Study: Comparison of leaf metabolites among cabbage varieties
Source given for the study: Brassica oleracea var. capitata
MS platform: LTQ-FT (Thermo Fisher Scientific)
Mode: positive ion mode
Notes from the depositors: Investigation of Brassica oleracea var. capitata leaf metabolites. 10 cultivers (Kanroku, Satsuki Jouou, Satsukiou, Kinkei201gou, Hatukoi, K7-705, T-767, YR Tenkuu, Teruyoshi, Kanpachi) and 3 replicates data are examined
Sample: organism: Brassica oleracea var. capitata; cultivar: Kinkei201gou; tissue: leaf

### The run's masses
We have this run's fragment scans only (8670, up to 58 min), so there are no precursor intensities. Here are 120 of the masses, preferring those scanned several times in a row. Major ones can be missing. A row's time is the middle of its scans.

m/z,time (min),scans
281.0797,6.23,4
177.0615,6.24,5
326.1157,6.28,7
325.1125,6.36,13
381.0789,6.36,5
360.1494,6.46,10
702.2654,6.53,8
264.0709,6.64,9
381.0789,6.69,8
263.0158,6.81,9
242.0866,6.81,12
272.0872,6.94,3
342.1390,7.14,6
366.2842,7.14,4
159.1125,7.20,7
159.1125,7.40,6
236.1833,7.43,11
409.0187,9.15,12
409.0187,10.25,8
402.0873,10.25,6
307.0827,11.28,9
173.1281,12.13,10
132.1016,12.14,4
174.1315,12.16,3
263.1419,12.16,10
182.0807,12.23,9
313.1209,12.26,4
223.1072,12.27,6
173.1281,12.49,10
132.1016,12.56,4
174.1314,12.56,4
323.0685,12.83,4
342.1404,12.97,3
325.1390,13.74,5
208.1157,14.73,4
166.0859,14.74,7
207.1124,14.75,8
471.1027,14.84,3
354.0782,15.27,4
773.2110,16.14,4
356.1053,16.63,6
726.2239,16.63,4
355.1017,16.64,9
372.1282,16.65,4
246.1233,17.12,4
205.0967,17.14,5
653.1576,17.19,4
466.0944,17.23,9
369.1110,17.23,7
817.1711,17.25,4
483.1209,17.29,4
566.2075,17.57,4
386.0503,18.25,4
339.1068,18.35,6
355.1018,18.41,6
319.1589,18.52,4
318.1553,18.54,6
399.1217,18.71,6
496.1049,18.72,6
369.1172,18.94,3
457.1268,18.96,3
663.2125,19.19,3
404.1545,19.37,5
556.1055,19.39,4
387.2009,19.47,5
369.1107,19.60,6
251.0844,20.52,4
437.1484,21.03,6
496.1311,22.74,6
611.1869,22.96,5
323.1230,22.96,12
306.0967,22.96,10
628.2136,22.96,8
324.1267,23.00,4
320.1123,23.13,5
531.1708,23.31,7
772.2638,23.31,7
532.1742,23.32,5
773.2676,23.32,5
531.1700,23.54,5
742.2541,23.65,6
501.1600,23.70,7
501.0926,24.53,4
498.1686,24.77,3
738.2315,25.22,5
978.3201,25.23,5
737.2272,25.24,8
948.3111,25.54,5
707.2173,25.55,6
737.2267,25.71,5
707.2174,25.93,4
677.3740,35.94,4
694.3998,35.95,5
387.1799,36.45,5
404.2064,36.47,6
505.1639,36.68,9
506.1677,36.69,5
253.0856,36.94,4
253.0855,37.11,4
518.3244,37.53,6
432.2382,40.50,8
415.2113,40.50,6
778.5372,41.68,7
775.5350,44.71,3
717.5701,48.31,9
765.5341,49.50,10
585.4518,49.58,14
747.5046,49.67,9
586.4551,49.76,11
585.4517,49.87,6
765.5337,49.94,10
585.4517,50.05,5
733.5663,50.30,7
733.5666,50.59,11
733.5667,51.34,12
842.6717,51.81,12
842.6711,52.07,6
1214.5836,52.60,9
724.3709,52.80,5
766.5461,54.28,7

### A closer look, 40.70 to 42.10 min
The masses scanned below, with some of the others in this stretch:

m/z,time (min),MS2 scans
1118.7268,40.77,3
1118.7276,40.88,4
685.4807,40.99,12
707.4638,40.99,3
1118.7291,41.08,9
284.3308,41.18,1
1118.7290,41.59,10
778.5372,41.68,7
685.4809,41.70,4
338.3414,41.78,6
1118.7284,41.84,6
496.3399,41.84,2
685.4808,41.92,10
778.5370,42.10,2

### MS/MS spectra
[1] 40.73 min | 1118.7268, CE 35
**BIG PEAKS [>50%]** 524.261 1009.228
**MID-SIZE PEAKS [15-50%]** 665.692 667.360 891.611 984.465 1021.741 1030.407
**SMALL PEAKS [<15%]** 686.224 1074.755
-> Tentative composition C60H96N9O11+. Another ion of the same compound would help confirm this. Some main peaks are unassigned, so the spectrum may be mixed.

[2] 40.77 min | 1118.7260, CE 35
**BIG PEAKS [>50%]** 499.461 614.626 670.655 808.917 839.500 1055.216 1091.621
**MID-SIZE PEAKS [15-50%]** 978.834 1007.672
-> Tentative composition C60H96N9O11+. Another ion of the same compound would help confirm this. Some main peaks are unassigned, so the spectrum may be mixed.

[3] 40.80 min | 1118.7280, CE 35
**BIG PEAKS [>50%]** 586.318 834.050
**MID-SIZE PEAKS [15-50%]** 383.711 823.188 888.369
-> Tentative composition C60H96N9O11+. Another ion of the same compound would help confirm this. Some main peaks are unassigned, so the spectrum may be mixed.

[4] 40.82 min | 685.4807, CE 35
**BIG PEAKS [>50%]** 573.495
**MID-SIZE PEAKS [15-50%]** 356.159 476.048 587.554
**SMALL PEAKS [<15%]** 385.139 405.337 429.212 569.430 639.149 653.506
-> Tentative composition C38H70O8P+. Some main peaks are unassigned, so the spectrum may be mixed.

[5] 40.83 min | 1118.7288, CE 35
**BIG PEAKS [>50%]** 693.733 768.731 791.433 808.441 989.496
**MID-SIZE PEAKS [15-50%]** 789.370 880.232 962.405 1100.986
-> Tentative composition C60H96N9O11+. Another ion of the same compound would help confirm this.

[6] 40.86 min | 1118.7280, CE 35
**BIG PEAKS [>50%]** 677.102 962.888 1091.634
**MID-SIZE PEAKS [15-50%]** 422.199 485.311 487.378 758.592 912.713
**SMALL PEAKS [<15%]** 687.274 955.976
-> Tentative composition C60H96N9O11+. Another ion of the same compound would help confirm this. Some main peaks are unassigned, so the spectrum may be mixed.

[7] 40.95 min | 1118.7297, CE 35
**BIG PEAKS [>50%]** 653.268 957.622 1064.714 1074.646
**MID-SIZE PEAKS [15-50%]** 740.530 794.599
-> Tentative composition C60H96N9O11+. Another ion of the same compound would help confirm this. Confidence 0.65.
Fragment ions:
  1064.714 C57H94N9O10+

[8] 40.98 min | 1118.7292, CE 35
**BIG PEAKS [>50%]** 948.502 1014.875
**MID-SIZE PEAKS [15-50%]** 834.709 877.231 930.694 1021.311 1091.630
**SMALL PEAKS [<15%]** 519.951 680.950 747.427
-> Tentative composition C60H96N9O11+. Another ion of the same compound would help confirm this. Some main peaks are unassigned, so the spectrum may be mixed.

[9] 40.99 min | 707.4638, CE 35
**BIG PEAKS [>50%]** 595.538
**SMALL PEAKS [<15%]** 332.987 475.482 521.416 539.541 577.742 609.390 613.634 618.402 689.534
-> Tentative composition C38H69NaO8P+. Another ion of the same compound would help confirm this. Some main peaks are unassigned, so the spectrum may be mixed.

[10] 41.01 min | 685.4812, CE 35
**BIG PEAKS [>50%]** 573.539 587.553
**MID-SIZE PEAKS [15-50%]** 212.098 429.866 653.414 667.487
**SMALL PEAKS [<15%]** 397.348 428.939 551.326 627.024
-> Tentative composition C38H70O8P+. A better scan would help confirm this. Some main peaks are unassigned, so the spectrum may be mixed.

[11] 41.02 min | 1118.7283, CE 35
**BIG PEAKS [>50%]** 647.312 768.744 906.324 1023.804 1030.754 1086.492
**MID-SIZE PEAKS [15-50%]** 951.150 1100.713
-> Tentative composition C60H96N9O11+. Another ion of the same compound would help confirm this. Some main peaks are unassigned, so the spectrum may be mixed.

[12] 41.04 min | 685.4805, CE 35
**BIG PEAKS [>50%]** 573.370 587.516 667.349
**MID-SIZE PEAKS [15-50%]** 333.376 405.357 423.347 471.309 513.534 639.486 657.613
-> Tentative composition C38H70O8P+. A better scan would help confirm this. Some main peaks are unassigned, so the spectrum may be mixed.

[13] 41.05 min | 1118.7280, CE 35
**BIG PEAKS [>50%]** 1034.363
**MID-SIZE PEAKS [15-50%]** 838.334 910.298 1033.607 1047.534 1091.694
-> Tentative composition C60H96N9O11+. Another ion of the same compound would help confirm this. Some main peaks are unassigned, so the spectrum may be mixed.

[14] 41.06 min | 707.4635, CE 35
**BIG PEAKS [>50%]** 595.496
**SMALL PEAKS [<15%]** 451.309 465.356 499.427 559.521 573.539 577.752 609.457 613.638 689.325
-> Tentative composition C38H69NaO8P+. Another ion of the same compound would help confirm this.

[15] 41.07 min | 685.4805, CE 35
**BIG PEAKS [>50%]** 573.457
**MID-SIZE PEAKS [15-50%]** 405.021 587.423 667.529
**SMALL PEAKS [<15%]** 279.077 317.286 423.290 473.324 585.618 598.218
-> Tentative composition C38H70O8P+. A better scan would help confirm this. Some main peaks are unassigned, so the spectrum may be mixed.

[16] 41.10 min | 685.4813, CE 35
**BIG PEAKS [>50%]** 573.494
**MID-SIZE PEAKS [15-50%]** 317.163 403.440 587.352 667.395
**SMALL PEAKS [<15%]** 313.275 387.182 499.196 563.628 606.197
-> Tentative composition C38H70O8P+. A better scan would help confirm this. Some main peaks are unassigned, so the spectrum may be mixed.

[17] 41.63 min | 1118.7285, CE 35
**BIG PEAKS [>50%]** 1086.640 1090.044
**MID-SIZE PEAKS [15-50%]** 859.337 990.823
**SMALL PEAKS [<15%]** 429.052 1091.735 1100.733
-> Tentative composition C60H96N9O11+. Another ion of the same compound would help confirm this. Some main peaks are unassigned, so the spectrum may be mixed.

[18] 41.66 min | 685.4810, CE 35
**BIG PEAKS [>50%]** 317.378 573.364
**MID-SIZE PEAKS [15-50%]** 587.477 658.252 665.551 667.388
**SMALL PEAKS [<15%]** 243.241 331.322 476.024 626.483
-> Tentative composition C38H70O8P+. A better scan would help confirm this. Some main peaks are unassigned, so the spectrum may be mixed.

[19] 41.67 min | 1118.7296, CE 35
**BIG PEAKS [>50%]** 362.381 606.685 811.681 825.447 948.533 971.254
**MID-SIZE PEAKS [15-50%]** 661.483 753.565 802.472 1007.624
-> Tentative composition C60H96N9O11+. Another ion of the same compound would help confirm this. Confidence 0.72.
Fragment ions:
  362.381 C25H48N+

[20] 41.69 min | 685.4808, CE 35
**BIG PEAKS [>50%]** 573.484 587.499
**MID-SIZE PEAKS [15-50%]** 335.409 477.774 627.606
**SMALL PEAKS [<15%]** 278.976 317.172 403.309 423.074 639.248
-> Tentative composition C38H70O8P+. Confidence 0.53.
Fragment ions:
  587.499 C38H67O4+

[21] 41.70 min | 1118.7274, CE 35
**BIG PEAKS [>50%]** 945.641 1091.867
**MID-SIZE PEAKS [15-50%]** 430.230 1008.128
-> Tentative composition C60H96N9O11+. Another ion of the same compound would help confirm this. Some main peaks are unassigned, so the spectrum may be mixed.

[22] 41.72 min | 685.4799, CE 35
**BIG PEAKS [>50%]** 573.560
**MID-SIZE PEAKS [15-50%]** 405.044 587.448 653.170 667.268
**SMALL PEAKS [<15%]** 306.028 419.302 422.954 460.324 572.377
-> Tentative composition C38H70O8P+. A better scan would help confirm this. Some main peaks are unassigned, so the spectrum may be mixed.

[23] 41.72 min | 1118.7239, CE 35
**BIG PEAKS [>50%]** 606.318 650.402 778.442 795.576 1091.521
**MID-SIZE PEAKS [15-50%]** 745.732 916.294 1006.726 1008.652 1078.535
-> Tentative composition C60H96N9O11+. Another ion of the same compound would help confirm this. Confidence 0.72.

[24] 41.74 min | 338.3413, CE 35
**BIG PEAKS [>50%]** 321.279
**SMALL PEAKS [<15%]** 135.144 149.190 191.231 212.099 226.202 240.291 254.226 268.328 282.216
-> Tentative composition C22H44NO+. A better scan would help confirm this. Some main peaks are unassigned, so the spectrum may be mixed.

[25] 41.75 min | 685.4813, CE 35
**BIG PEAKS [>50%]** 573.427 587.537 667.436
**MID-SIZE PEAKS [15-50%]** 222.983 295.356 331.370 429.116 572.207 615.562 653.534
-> Tentative composition C38H70O8P+. A better scan would help confirm this. Some main peaks are unassigned, so the spectrum may be mixed.

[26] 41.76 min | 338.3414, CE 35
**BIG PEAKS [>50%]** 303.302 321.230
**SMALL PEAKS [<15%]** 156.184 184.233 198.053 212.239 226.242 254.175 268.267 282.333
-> Tentative composition C22H44NO+. A better scan would help confirm this. Some main peaks are unassigned, so the spectrum may be mixed.

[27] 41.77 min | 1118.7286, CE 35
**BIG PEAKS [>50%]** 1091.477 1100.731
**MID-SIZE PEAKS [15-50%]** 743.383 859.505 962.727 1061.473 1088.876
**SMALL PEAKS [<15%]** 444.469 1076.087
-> Tentative composition C60H96N9O11+. Another ion of the same compound would help confirm this.

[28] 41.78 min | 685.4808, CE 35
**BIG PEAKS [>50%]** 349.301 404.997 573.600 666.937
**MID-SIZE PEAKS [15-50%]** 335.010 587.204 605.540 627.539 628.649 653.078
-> Tentative composition C38H70O8P+. A better scan would help confirm this. Some main peaks are unassigned, so the spectrum may be mixed.

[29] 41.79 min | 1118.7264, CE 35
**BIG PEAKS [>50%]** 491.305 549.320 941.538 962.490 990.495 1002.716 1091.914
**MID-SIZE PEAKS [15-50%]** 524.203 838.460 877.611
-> Tentative composition C60H96N9O11+. Another ion of the same compound would help confirm this. Some main peaks are unassigned, so the spectrum may be mixed.

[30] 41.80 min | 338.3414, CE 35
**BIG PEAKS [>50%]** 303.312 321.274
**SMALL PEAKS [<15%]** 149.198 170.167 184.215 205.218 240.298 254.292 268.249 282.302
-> Tentative composition C22H44NO+. A better scan would help confirm this. Some main peaks are unassigned, so the spectrum may be mixed.

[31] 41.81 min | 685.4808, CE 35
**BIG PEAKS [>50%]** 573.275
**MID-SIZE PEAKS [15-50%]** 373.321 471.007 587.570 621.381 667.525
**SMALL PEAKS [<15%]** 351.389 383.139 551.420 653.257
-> Tentative composition C38H70O8P+. A better scan would help confirm this. Some main peaks are unassigned, so the spectrum may be mixed.

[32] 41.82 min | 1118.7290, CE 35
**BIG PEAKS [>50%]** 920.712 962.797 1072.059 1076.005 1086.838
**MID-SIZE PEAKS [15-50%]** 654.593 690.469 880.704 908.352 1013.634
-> Tentative composition C60H96N9O11+. Another ion of the same compound would help confirm this. Some main peaks are unassigned, so the spectrum may be mixed.

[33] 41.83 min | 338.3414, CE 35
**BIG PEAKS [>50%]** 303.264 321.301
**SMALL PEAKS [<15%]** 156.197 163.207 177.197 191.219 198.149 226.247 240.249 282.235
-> Tentative composition C22H44NO+. A better scan would help confirm this.

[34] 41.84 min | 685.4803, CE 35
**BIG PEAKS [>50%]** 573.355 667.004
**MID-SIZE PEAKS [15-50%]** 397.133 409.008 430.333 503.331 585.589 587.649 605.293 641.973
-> Tentative composition C38H70O8P+. A better scan would help confirm this. Some main peaks are unassigned, so the spectrum may be mixed.

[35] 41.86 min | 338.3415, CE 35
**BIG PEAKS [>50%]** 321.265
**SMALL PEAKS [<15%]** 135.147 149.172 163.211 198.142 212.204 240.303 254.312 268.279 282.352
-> Tentative composition C22H44NO+. A better scan would help confirm this. Some main peaks are unassigned, so the spectrum may be mixed.

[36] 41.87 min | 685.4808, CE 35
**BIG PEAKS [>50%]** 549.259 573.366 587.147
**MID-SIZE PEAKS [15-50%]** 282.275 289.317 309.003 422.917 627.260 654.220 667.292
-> Tentative composition C38H70O8P+. A better scan would help confirm this. Some main peaks are unassigned, so the spectrum may be mixed.

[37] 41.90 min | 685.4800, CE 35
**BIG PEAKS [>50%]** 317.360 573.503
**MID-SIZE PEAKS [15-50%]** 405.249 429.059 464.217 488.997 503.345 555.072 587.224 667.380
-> Tentative composition C38H70O8P+. A better scan would help confirm this. Some main peaks are unassigned, so the spectrum may be mixed.

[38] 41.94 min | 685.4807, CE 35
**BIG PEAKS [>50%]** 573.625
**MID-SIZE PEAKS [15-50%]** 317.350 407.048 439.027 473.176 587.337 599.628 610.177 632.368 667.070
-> Tentative composition C38H70O8P+. A better scan would help confirm this. Some main peaks are unassigned, so the spectrum may be mixed.

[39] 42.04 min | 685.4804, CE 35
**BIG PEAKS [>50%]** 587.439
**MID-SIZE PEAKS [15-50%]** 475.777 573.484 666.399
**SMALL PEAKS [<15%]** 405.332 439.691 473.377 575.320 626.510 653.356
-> Tentative composition C38H70O8P+. A better scan would help confirm this. Confidence 0.73.
Fragment ions:
  587.439 C33H64O6P+
  473.377 C27H54O4P+

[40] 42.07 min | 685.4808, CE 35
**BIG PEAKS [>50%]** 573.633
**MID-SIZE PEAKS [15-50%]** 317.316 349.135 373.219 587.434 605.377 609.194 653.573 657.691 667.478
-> Tentative composition C38H70O8P+. A better scan would help confirm this. Some main peaks are unassigned, so the spectrum may be mixed.

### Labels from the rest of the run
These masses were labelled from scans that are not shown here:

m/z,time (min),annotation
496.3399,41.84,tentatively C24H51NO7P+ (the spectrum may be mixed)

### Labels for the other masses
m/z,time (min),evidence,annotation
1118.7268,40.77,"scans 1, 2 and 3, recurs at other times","tentatively C60H96N9O11+ (the spectrum may be mixed) (perhaps background, or a peak's tail)"
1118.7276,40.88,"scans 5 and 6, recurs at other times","tentatively C60H96N9O11+ (perhaps background, or a peak's tail)"
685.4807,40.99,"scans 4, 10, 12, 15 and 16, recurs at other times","tentatively C38H70O8P+ (the spectrum may be mixed) (perhaps background, or a peak's tail)"
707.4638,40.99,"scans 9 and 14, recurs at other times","tentatively C38H69NaO8P+ (the spectrum may be mixed) (perhaps background, or a peak's tail)"
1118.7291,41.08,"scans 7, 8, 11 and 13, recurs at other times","tentatively C60H96N9O11+ (perhaps background, or a peak's tail)"
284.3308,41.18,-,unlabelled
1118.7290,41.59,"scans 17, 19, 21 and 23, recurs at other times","tentatively C60H96N9O11+ (the spectrum may be mixed) (perhaps background, or a peak's tail)"
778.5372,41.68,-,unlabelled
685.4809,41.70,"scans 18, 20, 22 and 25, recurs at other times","tentatively C38H70O8P+ (the spectrum may be mixed) (perhaps background, or a peak's tail)"
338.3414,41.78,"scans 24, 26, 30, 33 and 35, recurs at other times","tentatively C22H44NO+ (the spectrum may be mixed) (perhaps background, or a peak's tail)"
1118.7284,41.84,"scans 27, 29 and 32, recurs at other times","tentatively C60H96N9O11+ (perhaps background, or a peak's tail)"
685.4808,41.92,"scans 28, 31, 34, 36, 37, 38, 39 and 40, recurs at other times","tentatively C38H70O8P+ (the spectrum may be mixed) (perhaps background, or a peak's tail)"
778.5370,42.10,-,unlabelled